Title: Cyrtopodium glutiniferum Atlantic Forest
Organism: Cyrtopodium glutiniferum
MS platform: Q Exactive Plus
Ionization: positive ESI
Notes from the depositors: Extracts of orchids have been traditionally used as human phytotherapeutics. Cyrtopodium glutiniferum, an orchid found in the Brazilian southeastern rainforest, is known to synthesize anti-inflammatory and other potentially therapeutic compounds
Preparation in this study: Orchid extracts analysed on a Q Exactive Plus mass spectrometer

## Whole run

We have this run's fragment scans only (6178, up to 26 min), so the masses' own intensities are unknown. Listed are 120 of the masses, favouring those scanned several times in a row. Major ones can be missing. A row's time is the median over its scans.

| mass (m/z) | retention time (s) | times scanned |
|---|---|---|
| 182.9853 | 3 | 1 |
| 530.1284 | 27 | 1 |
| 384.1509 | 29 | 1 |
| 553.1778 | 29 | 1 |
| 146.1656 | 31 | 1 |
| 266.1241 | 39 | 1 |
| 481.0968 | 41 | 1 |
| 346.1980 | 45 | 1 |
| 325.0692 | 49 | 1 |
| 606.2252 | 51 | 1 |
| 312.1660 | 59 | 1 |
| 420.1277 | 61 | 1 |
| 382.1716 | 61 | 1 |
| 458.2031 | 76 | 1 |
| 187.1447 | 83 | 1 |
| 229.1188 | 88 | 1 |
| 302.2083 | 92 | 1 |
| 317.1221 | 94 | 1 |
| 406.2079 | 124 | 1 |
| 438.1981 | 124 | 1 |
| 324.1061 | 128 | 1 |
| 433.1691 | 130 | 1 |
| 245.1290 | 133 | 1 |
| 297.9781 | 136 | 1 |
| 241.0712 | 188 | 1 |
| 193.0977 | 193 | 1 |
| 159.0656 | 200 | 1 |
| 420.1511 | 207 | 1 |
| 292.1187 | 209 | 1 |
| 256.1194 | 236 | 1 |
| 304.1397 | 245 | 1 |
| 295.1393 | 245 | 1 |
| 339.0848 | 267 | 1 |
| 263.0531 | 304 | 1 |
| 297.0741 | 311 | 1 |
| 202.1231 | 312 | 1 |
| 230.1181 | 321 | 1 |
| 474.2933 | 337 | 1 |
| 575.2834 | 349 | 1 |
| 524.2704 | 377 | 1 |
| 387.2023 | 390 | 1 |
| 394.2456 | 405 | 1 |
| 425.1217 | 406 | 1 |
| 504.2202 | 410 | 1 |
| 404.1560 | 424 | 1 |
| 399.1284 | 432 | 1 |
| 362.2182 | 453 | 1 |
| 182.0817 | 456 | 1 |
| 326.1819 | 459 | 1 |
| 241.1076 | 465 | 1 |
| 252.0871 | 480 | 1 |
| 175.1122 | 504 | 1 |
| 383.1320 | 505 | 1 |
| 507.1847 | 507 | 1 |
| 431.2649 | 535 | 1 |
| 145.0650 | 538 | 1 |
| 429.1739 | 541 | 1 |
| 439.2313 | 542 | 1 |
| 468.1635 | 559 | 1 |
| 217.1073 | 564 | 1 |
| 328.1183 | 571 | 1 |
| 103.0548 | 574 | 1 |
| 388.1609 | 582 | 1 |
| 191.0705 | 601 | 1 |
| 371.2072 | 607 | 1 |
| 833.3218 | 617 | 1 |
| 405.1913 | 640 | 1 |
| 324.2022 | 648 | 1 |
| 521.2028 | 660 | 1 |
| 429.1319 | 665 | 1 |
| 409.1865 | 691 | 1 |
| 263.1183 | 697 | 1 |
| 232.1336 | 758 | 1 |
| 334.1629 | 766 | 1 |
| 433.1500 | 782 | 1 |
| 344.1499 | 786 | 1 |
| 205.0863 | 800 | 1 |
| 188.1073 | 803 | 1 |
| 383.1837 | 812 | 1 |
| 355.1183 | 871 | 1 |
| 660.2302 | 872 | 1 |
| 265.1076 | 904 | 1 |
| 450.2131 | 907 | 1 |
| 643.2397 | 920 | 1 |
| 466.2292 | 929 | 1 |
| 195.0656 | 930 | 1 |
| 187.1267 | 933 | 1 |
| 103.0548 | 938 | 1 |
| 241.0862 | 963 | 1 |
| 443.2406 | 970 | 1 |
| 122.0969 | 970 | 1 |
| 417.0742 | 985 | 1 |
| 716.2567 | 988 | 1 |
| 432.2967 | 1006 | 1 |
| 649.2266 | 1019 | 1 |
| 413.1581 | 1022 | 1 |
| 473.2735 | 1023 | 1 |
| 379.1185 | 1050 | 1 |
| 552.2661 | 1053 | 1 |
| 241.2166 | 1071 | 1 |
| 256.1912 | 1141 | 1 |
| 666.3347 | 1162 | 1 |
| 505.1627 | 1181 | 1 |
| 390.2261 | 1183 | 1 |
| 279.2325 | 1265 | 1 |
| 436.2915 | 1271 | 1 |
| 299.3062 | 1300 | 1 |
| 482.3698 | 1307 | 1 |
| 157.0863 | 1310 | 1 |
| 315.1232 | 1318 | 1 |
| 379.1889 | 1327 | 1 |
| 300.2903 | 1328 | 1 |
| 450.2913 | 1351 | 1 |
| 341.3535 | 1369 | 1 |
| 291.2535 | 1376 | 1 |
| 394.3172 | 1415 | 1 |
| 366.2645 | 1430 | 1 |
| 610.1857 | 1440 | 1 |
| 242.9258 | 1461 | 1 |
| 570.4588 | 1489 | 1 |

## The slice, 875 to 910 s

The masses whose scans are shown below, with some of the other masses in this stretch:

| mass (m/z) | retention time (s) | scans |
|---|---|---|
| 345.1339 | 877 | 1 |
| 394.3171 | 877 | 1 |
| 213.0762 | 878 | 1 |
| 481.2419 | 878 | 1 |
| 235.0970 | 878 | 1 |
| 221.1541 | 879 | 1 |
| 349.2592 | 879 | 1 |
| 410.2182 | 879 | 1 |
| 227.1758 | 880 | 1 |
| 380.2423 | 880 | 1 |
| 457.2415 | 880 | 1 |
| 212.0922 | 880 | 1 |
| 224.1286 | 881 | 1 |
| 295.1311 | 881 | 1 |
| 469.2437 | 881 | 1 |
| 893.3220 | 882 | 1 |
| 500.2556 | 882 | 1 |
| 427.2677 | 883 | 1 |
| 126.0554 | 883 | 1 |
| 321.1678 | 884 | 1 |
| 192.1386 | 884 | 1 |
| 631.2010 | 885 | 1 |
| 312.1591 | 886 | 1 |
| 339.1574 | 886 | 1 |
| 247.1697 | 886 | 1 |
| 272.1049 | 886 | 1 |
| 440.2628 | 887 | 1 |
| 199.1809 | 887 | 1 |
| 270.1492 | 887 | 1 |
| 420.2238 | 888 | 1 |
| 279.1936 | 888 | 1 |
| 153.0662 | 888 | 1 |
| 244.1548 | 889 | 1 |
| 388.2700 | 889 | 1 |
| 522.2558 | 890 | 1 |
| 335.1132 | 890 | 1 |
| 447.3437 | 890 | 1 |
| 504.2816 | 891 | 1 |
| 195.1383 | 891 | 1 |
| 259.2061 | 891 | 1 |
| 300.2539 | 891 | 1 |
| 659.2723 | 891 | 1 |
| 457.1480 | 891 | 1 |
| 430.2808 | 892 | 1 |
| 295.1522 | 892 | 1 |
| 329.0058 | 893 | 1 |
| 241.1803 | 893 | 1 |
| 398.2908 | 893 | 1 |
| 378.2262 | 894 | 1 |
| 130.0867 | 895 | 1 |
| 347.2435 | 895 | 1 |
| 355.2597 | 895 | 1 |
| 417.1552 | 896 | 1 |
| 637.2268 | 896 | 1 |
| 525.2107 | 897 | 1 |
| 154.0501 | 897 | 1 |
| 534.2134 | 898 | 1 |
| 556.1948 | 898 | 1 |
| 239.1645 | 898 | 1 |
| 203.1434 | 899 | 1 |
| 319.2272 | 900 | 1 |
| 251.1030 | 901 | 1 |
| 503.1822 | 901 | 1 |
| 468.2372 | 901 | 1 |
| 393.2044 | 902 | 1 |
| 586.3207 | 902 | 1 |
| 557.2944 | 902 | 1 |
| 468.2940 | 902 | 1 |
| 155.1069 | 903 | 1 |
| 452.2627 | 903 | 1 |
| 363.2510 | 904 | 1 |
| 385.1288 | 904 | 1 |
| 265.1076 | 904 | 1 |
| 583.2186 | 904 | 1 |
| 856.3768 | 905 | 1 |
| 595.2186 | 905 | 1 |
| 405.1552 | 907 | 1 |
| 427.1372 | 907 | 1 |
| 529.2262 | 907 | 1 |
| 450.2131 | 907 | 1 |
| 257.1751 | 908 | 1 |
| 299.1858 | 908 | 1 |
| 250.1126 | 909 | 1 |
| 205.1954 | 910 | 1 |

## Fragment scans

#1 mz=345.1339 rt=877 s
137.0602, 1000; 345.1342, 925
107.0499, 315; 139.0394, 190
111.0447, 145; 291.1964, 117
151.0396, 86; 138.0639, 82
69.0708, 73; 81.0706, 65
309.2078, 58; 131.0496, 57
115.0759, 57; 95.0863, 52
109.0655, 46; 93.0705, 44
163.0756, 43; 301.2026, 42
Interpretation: C19H21O6+; most likely C19H20O6 as [M+H]+. No structure assigned.
Peak assignments:
345.1342 C19H21O6+ (precursor)
163.0756 C10H11O2+
151.0396 C8H7O3+
139.0394 C7H7O3+
137.0602 C8H9O2+
131.0496 C9H7O+
115.0759 C6H11O2+
111.0447 C6H7O2+
109.0655 C7H9O+
107.0499 C7H7O+
95.0863 C7H11+
93.0705 C7H9+
81.0706 C6H9+
69.0708 C5H9+

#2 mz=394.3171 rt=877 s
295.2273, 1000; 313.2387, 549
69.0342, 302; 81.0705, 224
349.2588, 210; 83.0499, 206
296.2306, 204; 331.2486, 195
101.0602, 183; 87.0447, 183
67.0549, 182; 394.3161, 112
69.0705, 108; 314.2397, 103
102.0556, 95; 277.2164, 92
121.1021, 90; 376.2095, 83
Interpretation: Best ion formula, uncertain: C20H44NO6+. This spectrum alone may not be enough to confirm it.
Ranked candidates for C20H40O6 [M+NH4]+:
2-[2-[2-(2-hydroxyethoxy)ethoxy]ethoxy]ethyl dodecanoate, CCCCCCCCCCCC(=O)OCCOCCOCCOCCO: 14%
other: 86%
Peak assignments:
394.3161 C20H44NO6+ (precursor)
313.2387 C18H33O4+
121.1021 C9H13+
101.0602 C5H9O2+
87.0447 C4H7O2+
83.0499 C5H7O+
81.0705 C6H9+
69.0705 C5H9+
69.0342 C4H5O+
67.0549 C5H7+

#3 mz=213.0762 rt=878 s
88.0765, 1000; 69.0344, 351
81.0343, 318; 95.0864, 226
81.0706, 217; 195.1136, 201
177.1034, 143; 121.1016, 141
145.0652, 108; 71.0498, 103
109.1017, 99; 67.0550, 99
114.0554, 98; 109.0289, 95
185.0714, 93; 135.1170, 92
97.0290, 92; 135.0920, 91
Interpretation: Mass differences fit C5H8O4 to 81.0343. By mass alone: 145.0652 C10H9O+, 135.0920 C8H11N2+, 109.1017 C8H13+, 109.0289 C6H5O2+, 97.0290 C5H5O2+, 95.0864 C7H11+, 81.0706 C6H9+, 81.0343 C5H5O+, 71.0498 C4H7O+, 67.0550 C5H7+.

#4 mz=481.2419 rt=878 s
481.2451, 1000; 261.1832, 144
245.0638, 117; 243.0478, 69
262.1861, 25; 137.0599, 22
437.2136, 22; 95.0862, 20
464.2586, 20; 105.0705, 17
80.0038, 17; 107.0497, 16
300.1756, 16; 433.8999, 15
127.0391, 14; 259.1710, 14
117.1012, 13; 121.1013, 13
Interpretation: C23H38NaO9+; most likely C23H38O9 as [M+Na]+. No structure assigned.
Peak assignments:
481.2451 C23H38NaO9+ (precursor)
261.1832 C15H26NaO2+
259.1710 C17H23O2+
245.0638 C8H14NaO7+
137.0599 C8H9O2+
127.0391 C6H7O3+
121.1013 C9H13+
107.0497 C7H7O+
105.0705 C8H9+
95.0862 C7H11+

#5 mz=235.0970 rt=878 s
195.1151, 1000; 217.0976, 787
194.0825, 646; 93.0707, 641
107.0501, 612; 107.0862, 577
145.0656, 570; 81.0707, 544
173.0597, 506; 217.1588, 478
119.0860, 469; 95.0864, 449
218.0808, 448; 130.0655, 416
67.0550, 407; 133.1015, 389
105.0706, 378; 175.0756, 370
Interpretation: Best ion formula, uncertain: C13H15O4+.
Peak assignments:
175.0756 C11H11O2+ (loss of C2H4O2)
173.0597 C11H9O2+ (loss of C2H6O2)
145.0656 C10H9O+ (loss of C3H6O3)
133.1015 C10H13+
119.0860 C9H11+
107.0862 C8H11+
107.0501 C7H7O+
105.0706 C8H9+
95.0864 C7H11+
93.0707 C7H9+
81.0707 C6H9+
67.0550 C5H7+

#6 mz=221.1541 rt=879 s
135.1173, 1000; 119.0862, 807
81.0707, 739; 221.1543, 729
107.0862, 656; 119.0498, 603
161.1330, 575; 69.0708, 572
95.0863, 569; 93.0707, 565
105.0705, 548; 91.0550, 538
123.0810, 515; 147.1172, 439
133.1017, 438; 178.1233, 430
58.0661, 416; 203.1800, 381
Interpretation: The ion is C14H21O2+.
Peak assignments:
221.1543 C14H21O2+ (precursor)
161.1330 C12H17+ (loss of C2H4O2)
147.1172 C11H15+ (loss of C3H6O2)
135.1173 C10H15+ (loss of C4H6O2)
133.1017 C10H13+ (loss of C4H8O2)
123.0810 C8H11O+ (loss of C6H10O)
119.0862 C9H11+
119.0498 C8H7O+
107.0862 C8H11+
105.0705 C8H9+
95.0863 C7H11+
93.0707 C7H9+
91.0550 C7H7+
81.0707 C6H9+
69.0708 C5H9+

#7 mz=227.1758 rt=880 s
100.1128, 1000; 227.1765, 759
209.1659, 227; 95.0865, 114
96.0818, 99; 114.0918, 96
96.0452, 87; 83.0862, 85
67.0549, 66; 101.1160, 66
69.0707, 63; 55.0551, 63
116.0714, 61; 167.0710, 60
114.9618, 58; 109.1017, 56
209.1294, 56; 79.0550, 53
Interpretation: The ion is C12H23N2O2+.
Peak assignments:
227.1765 C12H23N2O2+ (precursor)
209.1659 C12H21N2O+ (loss of H2O)
116.0714 C5H10NO2+
114.0918 C6H12NO+
109.1017 C8H13+
100.1128 C6H14N+
96.0818 C6H10N+
96.0452 C5H6NO+
95.0865 C7H11+
83.0862 C6H11+
79.0550 C6H7+
69.0707 C5H9+
67.0549 C5H7+
55.0551 C4H7+

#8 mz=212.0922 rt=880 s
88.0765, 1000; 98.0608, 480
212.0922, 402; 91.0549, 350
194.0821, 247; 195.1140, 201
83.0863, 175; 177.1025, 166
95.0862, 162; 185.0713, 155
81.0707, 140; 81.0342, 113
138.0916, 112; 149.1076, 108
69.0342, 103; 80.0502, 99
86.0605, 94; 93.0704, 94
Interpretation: The ion is C10H14NO4+.
Peak assignments:
212.0922 C10H14NO4+ (precursor)
194.0821 C10H12NO3+ (loss of H2O)
138.0916 C8H12NO+ (loss of C2H2O3)
98.0608 C5H8NO+
95.0862 C7H11+
93.0704 C7H9+
91.0549 C7H7+
88.0765 C4H10NO+
86.0605 C4H8NO+
83.0863 C6H11+
81.0707 C6H9+
81.0342 C5H5O+
80.0502 C5H6N+
69.0342 C4H5O+

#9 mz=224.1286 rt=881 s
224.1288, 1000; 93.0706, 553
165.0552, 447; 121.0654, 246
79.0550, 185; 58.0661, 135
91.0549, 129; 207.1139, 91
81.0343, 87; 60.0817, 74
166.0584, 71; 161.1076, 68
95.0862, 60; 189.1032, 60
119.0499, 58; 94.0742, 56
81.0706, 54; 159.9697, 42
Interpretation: The ion is C12H18NO3+.
Ranked candidates for C12H18NO3 [M]+:
tyrosine betaine, C[N+](C)(C)C(Cc1ccc(O)cc1)C(=O)O: 10%
C[N+](C)(C)CC(OC(=O)O)c1ccccc1 (in silico): 5%
other: 85%
Peak assignments:
224.1288 C12H18NO3+ (precursor)
165.0552 C9H9O3+ (loss of C3H9N)
121.0654 C8H9O+
119.0499 C8H7O+
95.0862 C7H11+
93.0706 C7H9+
91.0549 C7H7+
81.0706 C6H9+
81.0343 C5H5O+
79.0550 C6H7+
60.0817 C3H10N+
58.0661 C3H8N+

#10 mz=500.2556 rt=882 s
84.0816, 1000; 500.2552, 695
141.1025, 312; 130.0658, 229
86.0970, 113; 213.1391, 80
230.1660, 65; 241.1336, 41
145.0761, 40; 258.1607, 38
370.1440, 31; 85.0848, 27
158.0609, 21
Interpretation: By mass alone: 141.1025 C7H13N2O+, 130.0658 C9H8N+, 86.0970 C5H12N+, 84.0816 C5H10N+. Possible markers: 130.0658 (indole methylene), 84.0816 (lysine or pipecolate immonium). Ranked ion formulas (unconfirmed): C30H34N3O4+ 0.18.

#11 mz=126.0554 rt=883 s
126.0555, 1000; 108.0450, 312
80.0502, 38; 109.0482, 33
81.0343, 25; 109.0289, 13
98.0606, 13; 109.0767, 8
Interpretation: The ion is C6H8NO2+.
Peak assignments:
126.0555 C6H8NO2+ (precursor)
109.0289 C6H5O2+ (loss of NH3)
108.0450 C6H6NO+ (loss of H2O)
98.0606 C5H8NO+ (loss of CO)
81.0343 C5H5O+ (loss of CH3NO)
80.0502 C5H6N+ (loss of CH2O2)

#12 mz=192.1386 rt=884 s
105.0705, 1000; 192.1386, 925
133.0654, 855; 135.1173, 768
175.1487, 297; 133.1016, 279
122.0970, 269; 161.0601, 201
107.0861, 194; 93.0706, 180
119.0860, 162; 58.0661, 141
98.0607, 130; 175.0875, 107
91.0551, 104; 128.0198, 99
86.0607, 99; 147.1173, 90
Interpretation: The ion is C12H18NO+.
Peak assignments:
192.1386 C12H18NO+ (precursor)
147.1173 C11H15+ (loss of CH3NO)
135.1173 C10H15+ (loss of C2H3NO)
133.1016 C10H13+ (loss of C2H5NO)
133.0654 C9H9O+ (loss of C3H9N)
122.0970 C8H12N+ (loss of C4H6O)
119.0860 C9H11+ (loss of C3H7NO)
107.0861 C8H11+ (loss of C4H7NO)
105.0705 C8H9+ (loss of C4H9NO)
98.0607 C5H8NO+ (loss of C7H10)
93.0706 C7H9+ (loss of C5H9NO)
91.0551 C7H7+
86.0607 C4H8NO+
58.0661 C3H8N+

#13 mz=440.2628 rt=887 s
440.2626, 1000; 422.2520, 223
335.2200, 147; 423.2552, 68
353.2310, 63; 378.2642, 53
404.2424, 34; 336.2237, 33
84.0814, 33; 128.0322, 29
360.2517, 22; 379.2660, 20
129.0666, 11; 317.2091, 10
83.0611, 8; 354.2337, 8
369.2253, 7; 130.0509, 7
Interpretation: C21H39NNaO7+; most likely C21H39NO7 as [M+Na]+. No structure assigned.

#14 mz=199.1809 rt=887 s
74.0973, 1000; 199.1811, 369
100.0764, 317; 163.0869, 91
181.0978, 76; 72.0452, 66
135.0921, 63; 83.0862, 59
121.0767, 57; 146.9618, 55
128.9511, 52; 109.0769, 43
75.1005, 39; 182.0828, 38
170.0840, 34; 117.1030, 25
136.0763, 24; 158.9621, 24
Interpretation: C11H23N2O+; most likely C11H22N2O as [M+H]+. No structure assigned.
Ranked candidates for C11H22N2O [M+H]+:
3-cyclohexyl-1,1-diethylurea, CCN(CC)C(=O)NC1CCCCC1: 17%
3-(cyclopentylmethyl)-1,1-diethylurea, CCN(CC)C(=O)NCC1CCCC1: 5%
other: 78%
Peak assignments:
199.1811 C11H23N2O+ (precursor)
109.0769 C6H9N2+
100.0764 C5H10NO+ (loss of C6H13N)
83.0862 C6H11+
74.0973 C4H12N+
72.0452 C3H6NO+

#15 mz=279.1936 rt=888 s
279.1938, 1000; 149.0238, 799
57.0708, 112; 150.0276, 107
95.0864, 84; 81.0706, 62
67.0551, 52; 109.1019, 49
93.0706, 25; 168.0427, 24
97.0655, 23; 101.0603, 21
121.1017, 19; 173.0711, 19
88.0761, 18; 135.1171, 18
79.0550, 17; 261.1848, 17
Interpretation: By mass alone: 109.1019 C8H13+, 95.0864 C7H11+, 81.0706 C6H9+, 67.0551 C5H7+. Ranked ion formulas (unconfirmed): C15H28NaO3+ 0.11.

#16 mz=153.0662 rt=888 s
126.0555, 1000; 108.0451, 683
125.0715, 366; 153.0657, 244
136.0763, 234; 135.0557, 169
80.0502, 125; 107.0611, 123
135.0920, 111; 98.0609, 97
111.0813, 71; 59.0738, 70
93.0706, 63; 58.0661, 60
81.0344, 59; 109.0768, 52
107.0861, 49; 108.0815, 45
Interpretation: The ion is C7H9N2O2+.
Peak assignments:
153.0657 C7H9N2O2+ (precursor)
135.0557 C7H7N2O+ (loss of H2O)
126.0555 C6H8NO2+ (loss of HCN)
125.0715 C6H9N2O+ (loss of CO)
109.0768 C6H9N2+ (loss of CO2)
108.0451 C6H6NO+ (loss of CH3NO)
107.0611 C6H7N2+ (loss of CH2O2)
98.0609 C5H8NO+ (loss of C2HNO)
81.0344 C5H5O+ (loss of C2H4N2O)
80.0502 C5H6N+ (loss of C2H3NO2)

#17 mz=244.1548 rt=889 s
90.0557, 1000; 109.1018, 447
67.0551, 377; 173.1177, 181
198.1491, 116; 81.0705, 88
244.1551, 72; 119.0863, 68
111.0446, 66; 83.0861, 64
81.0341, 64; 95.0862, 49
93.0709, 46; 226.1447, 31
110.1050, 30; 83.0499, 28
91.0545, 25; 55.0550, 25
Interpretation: The ion is C12H22NO4+.
Peak assignments:
244.1551 C12H22NO4+ (precursor)
198.1491 C11H20NO2+ (loss of CH2O2)
173.1177 C9H17O3+ (loss of C3H5NO)
119.0863 C9H11+
111.0446 C6H7O2+
109.1018 C8H13+
95.0862 C7H11+
93.0709 C7H9+
90.0557 C3H8NO2+
83.0861 C6H11+
81.0705 C6H9+
81.0341 C5H5O+
67.0551 C5H7+

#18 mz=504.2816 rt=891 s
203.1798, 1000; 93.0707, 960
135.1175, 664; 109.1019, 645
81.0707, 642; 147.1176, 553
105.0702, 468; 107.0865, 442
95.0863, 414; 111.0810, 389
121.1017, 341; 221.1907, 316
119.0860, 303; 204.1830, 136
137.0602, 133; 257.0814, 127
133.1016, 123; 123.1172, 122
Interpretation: C24H42NO10+; most likely C24H38O10 as [M+NH4]+. No structure assigned.
Peak assignments:
257.0814 C15H13O4+
221.1907 C15H25O+
203.1798 C15H23+
147.1176 C11H15+
137.0602 C8H9O2+
135.1175 C10H15+
133.1016 C10H13+
123.1172 C9H15+
121.1017 C9H13+
119.0860 C9H11+
111.0810 C7H11O+
109.1019 C8H13+
107.0865 C8H11+
105.0702 C8H9+
95.0863 C7H11+
93.0707 C7H9+
81.0707 C6H9+

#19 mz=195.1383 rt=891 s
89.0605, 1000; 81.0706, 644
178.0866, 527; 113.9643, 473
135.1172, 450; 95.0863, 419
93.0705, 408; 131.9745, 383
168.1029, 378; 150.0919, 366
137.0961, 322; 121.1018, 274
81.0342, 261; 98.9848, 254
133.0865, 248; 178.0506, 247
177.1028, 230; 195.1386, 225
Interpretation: The ion is C12H19O2+.
Peak assignments:
195.1386 C12H19O2+ (precursor)
137.0961 C9H13O+ (loss of C3H6O)
135.1172 C10H15+ (loss of C2H4O2)
121.1018 C9H13+ (loss of C3H6O2)
95.0863 C7H11+
93.0705 C7H9+
81.0706 C6H9+
81.0342 C5H5O+

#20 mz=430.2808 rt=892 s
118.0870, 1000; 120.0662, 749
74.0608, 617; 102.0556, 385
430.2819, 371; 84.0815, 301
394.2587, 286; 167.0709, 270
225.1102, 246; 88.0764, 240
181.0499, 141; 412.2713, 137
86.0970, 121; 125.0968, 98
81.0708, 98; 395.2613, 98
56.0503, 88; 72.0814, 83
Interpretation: C22H40NO7+; most likely C22H39NO7 as [M+H]+. No structure assigned.
Peak assignments:
430.2819 C22H40NO7+ (precursor)
412.2713 C22H38NO6+ (loss of H2O)
181.0499 C9H9O4+
167.0709 C9H11O3+
125.0968 C8H13O+
120.0662 C4H10NO3+
118.0870 C5H12NO2+
102.0556 C4H8NO2+
88.0764 C4H10NO+
86.0970 C5H12N+
84.0815 C5H10N+
81.0708 C6H9+
74.0608 C3H8NO+
72.0814 C4H10N+
56.0503 C3H6N+

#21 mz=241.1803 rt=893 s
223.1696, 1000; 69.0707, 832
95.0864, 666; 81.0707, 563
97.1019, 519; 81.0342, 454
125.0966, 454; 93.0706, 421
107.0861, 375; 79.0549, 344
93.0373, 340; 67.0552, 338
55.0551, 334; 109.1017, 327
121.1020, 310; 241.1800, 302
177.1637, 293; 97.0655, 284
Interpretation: The ion is C14H25O3+.
Peak assignments:
241.1800 C14H25O3+ (precursor)
223.1696 C14H23O2+ (loss of H2O)
125.0966 C8H13O+
121.1020 C9H13+
109.1017 C8H13+
107.0861 C8H11+
97.1019 C7H13+
97.0655 C6H9O+
95.0864 C7H11+
93.0706 C7H9+
81.0707 C6H9+
81.0342 C5H5O+
79.0549 C6H7+
69.0707 C5H9+
67.0552 C5H7+
55.0551 C4H7+

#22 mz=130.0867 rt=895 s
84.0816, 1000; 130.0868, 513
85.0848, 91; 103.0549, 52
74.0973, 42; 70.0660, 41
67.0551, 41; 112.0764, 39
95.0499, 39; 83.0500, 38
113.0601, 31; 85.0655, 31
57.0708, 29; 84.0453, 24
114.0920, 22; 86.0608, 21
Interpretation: C6H12NO2+; most likely C6H11NO2 as [M+H]+. No structure assigned.
Peak assignments:
130.0868 C6H12NO2+ (precursor)
84.0816 C5H10N+ (loss of CH2O2)
74.0973 C4H12N+ (loss of C2O2)
70.0660 C4H8N+ (loss of C2H4O2)
67.0551 C5H7+ (loss of CH5NO2)

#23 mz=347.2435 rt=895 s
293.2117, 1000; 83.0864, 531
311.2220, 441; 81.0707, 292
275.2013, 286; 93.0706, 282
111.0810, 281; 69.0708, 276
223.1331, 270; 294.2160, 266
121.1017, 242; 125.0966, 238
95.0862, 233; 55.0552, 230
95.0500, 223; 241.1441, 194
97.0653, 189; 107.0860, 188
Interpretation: C18H35O6+; most likely C18H34O6 as [M+H]+. No structure assigned.
Peak assignments:
275.2013 C18H27O2+
125.0966 C8H13O+
121.1017 C9H13+
111.0810 C7H11O+
107.0860 C8H11+
97.0653 C6H9O+
95.0862 C7H11+
95.0500 C6H7O+
93.0706 C7H9+
83.0864 C6H11+
81.0707 C6H9+
69.0708 C5H9+
55.0552 C4H7+

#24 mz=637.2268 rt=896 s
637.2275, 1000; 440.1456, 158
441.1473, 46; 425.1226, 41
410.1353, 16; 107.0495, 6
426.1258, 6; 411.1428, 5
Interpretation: C32H38NaO12+; most likely C32H38O12 as [M+Na]+. No structure assigned. Likely class: Furanoid lignans.
Ranked candidates for C32H38O12 [M+Na]+:
buddlenol C, COc1cc(C(O)C(CO)Oc2c(OC)cc(C3OCC4C(c5cc(OC)c(O)c(OC)c5)OCC34)cc2OC)ccc1O: 43%
COc1cc(C(O)C(OC)Oc2c(OC)cc(C3OCC4C(c5cc(OC)c(O)c(OC)c5)OCC34)cc2OC)ccc1O: 11%
COc1cc(C2OCC3C(c4cc(OC)c(OC(CO)C(O)c5cccc(O)c5OC)c(OC)c4)OCC23)cc(OC)c1O: 7%
COc1ccc(C(O)C(CO)Oc2c(OC)cc(C3OCC4C(c5cc(OC)c(O)c(OC)c5)OCC34)cc2OC)cc1O: 7%
COc1cc(C(O)C(CO)Oc2c(OC)cc(C3OC(c4cc(OC)c(O)c(OC)c4)C4COCC34)cc2OC)ccc1O: 3%
other: 29%
Peak assignments:
637.2275 C32H38NaO12+ (precursor)
440.1456 C22H25NaO8+•
425.1226 C21H22NaO8+
410.1353 C21H23NaO7+•
107.0495 C7H7O+

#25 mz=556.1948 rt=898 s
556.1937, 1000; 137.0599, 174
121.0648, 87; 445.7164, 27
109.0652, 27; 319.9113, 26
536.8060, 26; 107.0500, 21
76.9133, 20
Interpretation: By mass alone: 109.0652 C7H9O+, 107.0500 C7H7O+.

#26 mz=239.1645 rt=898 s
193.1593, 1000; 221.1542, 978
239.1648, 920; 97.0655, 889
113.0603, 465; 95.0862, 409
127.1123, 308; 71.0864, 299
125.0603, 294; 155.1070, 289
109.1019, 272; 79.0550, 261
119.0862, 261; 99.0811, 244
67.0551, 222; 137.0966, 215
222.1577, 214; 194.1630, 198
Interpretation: The ion is C14H23O3+.
Peak assignments:
239.1648 C14H23O3+ (precursor)
221.1542 C14H21O2+ (loss of H2O)
193.1593 C13H21O+ (loss of CH2O2)
155.1070 C9H15O2+ (loss of C5H8O)
137.0966 C9H13O+
127.1123 C8H15O+
125.0603 C7H9O2+
119.0862 C9H11+
113.0603 C6H9O2+
109.1019 C8H13+
99.0811 C6H11O+
97.0655 C6H9O+
95.0862 C7H11+
79.0550 C6H7+
71.0864 C5H11+
67.0551 C5H7+

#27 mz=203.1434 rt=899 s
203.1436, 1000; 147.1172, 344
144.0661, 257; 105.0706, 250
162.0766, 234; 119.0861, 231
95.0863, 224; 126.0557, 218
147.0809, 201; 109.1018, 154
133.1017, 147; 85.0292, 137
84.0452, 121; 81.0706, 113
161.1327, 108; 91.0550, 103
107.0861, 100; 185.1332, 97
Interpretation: The ion is C14H19O+.
Peak assignments:
203.1436 C14H19O+ (precursor)
185.1332 C14H17+ (loss of H2O)
161.1327 C12H17+ (loss of C2H2O)
147.1172 C11H15+ (loss of C3H4O)
147.0809 C10H11O+ (loss of C4H8)
133.1017 C10H13+ (loss of C4H6O)
119.0861 C9H11+ (loss of C5H8O)
109.1018 C8H13+ (loss of C6H6O)
107.0861 C8H11+ (loss of C6H8O)
105.0706 C8H9+ (loss of C6H10O)
95.0863 C7H11+
91.0550 C7H7+
81.0706 C6H9+

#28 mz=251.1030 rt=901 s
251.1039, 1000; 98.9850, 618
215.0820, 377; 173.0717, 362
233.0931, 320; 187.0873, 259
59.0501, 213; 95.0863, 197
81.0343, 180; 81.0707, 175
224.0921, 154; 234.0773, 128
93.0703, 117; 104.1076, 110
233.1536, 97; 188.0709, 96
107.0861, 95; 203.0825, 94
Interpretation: Best ion formula, uncertain: C12H15N2O4+.
Ranked candidates for C12H14N2O4 [M+H]+:
2-(furan-2-yl)-5-(2S,3S,4-trihydroxybutyl)pyrazine, OCC(O)C(O)Cc1cnc(-c2ccco2)cn1: 10%
2-(furan-2-yl)-6-(2S,3S,4-trihydroxybutyl)pyrazine, OCC(O)C(O)Cc1cncc(-c2ccco2)n1: 10%
other: 80%
Peak assignments:
251.1039 C12H15N2O4+ (precursor)
234.0773 C12H12NO4+ (loss of NH3)
233.0931 C12H13N2O3+ (loss of H2O)
224.0921 C11H14NO4+ (loss of HCN)
215.0820 C12H11N2O2+ (loss of 2 H2O)
203.0825 C11H11N2O2+ (loss of CH4O2)
188.0709 C11H10NO2+ (loss of CH5NO2)
187.0873 C11H11N2O+ (loss of CH2O2 + H2O)
173.0717 C10H9N2O+ (loss of C2H6O3)
107.0861 C8H11+
95.0863 C7H11+
93.0703 C7H9+
81.0707 C6H9+
81.0343 C5H5O+
59.0501 C3H7O+

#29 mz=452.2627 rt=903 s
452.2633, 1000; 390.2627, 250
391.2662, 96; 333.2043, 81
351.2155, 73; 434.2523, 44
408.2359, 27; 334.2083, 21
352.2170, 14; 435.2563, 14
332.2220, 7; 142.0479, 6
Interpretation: C22H39NNaO7+; most likely C22H39NO7 as [M+Na]+. No structure assigned.
Peak assignments:
452.2633 C22H39NNaO7+ (precursor)
434.2523 C22H37NNaO6+ (loss of H2O)
390.2627 C21H37NNaO4+ (loss of CH2O3)
351.2155 C18H32NaO5+

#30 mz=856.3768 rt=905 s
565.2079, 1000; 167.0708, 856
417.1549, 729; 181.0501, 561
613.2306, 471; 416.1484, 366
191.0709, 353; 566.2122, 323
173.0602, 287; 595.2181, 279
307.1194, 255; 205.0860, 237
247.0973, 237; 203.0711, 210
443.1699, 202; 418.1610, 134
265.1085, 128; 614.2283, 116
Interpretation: The ion is C44H58NO16+.
Peak assignments:
614.2283 C31H36NO12+
613.2306 C32H37O12+
443.1699 C34H21N+•
416.1484 C22H24O8+•
307.1194 C16H19O6+
265.1085 C14H17O5+
247.0973 C14H15O4+
203.0711 C12H11O3+
191.0709 C11H11O3+
181.0501 C9H9O4+
173.0602 C11H9O2+
167.0708 C9H11O3+

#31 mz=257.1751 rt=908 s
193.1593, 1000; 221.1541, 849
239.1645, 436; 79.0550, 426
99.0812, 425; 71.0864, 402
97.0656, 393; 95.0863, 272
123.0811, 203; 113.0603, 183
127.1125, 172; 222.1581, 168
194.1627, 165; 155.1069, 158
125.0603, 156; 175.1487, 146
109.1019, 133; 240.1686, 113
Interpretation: The ion is C14H25O4+.
Peak assignments:
239.1645 C14H23O3+ (loss of H2O)
221.1541 C14H21O2+ (loss of 2 H2O)
193.1593 C13H21O+ (loss of CH2O2 + H2O)
175.1487 C13H19+
155.1069 C9H15O2+
127.1125 C8H15O+
125.0603 C7H9O2+
123.0811 C8H11O+
113.0603 C6H9O2+
109.1019 C8H13+
99.0812 C6H11O+
97.0656 C6H9O+
95.0863 C7H11+
79.0550 C6H7+
71.0864 C5H11+

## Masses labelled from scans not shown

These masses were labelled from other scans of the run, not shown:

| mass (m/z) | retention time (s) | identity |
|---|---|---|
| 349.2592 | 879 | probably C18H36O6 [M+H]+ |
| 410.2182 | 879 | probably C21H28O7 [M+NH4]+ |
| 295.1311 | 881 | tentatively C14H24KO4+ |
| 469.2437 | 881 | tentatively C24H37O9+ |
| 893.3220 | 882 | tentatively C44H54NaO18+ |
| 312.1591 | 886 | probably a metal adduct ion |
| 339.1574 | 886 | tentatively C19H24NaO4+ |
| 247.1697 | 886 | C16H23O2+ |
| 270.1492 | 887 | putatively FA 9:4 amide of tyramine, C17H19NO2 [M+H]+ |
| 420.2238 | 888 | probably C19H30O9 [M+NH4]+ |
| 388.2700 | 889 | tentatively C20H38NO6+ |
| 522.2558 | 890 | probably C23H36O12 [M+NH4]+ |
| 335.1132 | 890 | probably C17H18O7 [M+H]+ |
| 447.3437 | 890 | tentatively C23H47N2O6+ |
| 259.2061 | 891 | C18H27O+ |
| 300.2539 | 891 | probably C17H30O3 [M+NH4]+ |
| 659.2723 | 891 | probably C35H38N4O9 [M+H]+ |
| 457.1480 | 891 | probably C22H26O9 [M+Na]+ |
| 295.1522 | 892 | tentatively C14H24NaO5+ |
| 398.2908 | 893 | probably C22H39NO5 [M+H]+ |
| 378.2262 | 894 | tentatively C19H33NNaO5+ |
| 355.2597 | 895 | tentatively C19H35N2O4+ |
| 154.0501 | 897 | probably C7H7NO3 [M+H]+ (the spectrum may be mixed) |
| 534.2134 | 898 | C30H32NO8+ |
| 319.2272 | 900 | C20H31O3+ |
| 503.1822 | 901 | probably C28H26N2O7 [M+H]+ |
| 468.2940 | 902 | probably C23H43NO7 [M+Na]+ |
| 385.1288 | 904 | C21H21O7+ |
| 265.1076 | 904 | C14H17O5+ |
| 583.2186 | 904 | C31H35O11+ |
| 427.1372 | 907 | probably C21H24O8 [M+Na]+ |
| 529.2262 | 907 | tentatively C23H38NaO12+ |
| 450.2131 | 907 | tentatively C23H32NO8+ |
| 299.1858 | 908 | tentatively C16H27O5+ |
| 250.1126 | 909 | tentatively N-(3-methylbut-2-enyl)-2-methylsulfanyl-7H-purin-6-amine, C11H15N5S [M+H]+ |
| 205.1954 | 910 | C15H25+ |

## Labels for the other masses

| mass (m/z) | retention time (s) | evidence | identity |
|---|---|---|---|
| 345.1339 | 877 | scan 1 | probably C19H20O6 [M+H]+ |
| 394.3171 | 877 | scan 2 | tentatively C20H44NO6+ |
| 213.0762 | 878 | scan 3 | unknown |
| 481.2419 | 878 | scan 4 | probably C23H38O9 [M+Na]+ |
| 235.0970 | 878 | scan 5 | tentatively C13H15O4+ |
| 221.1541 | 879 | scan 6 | C14H21O2+ |
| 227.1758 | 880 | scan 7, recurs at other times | C12H23N2O2+ (perhaps background, or a peak's tail) |
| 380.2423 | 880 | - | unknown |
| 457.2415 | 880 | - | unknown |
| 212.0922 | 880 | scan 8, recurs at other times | C10H14NO4+ (perhaps background, or a peak's tail) |
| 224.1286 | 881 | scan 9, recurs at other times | C12H18NO3+ (perhaps background, or a peak's tail) |
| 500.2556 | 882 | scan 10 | unknown |
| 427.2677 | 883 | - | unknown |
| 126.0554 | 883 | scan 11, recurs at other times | C6H8NO2+ (perhaps background, or a peak's tail) |
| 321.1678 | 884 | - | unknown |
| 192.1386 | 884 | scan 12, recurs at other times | C12H18NO+ (perhaps background, or a peak's tail) |
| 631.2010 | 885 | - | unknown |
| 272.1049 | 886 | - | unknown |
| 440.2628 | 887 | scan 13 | probably C21H39NO7 [M+Na]+ |
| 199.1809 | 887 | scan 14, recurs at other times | probably C11H22N2O [M+H]+ (perhaps background, or a peak's tail) |
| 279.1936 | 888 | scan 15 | unknown |
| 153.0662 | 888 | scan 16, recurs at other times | C7H9N2O2+ (perhaps background, or a peak's tail) |
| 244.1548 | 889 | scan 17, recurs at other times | C12H22NO4+ (perhaps background, or a peak's tail) |
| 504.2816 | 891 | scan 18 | probably C24H38O10 [M+NH4]+ |
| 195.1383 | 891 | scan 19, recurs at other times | C12H19O2+ (perhaps background, or a peak's tail) |
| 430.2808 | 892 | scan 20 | probably C22H39NO7 [M+H]+ |
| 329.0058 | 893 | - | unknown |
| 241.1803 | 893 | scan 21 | C14H25O3+ |
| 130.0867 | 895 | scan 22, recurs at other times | probably C6H11NO2 [M+H]+ (perhaps background, or a peak's tail) |
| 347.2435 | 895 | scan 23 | probably C18H34O6 [M+H]+ |
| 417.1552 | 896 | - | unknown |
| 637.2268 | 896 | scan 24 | probably C32H38O12 [M+Na]+ |
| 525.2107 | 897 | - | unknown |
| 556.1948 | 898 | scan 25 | unknown |
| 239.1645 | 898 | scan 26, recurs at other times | C14H23O3+ (perhaps background, or a peak's tail) |
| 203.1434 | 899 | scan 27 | C14H19O+ |
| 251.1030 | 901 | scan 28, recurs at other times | tentatively C12H15N2O4+ (perhaps background, or a peak's tail) |
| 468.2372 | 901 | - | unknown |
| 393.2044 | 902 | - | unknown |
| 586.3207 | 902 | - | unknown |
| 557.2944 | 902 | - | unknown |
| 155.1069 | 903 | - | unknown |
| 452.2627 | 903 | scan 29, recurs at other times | probably C22H39NO7 [M+Na]+ (perhaps background, or a peak's tail) |
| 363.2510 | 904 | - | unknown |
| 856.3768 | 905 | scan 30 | C44H58NO16+ |
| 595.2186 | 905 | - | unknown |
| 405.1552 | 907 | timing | probably [M+H]+ of the molecule that gives 427.1372 (C21H24O8) |
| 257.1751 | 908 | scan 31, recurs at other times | C14H25O4+ (perhaps background, or a peak's tail) |

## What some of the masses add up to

- At 907 s, 2 masses probably come from one molecule, C21H24O8: 427.1372 [M+Na]+ and 405.1552 [M+H]+.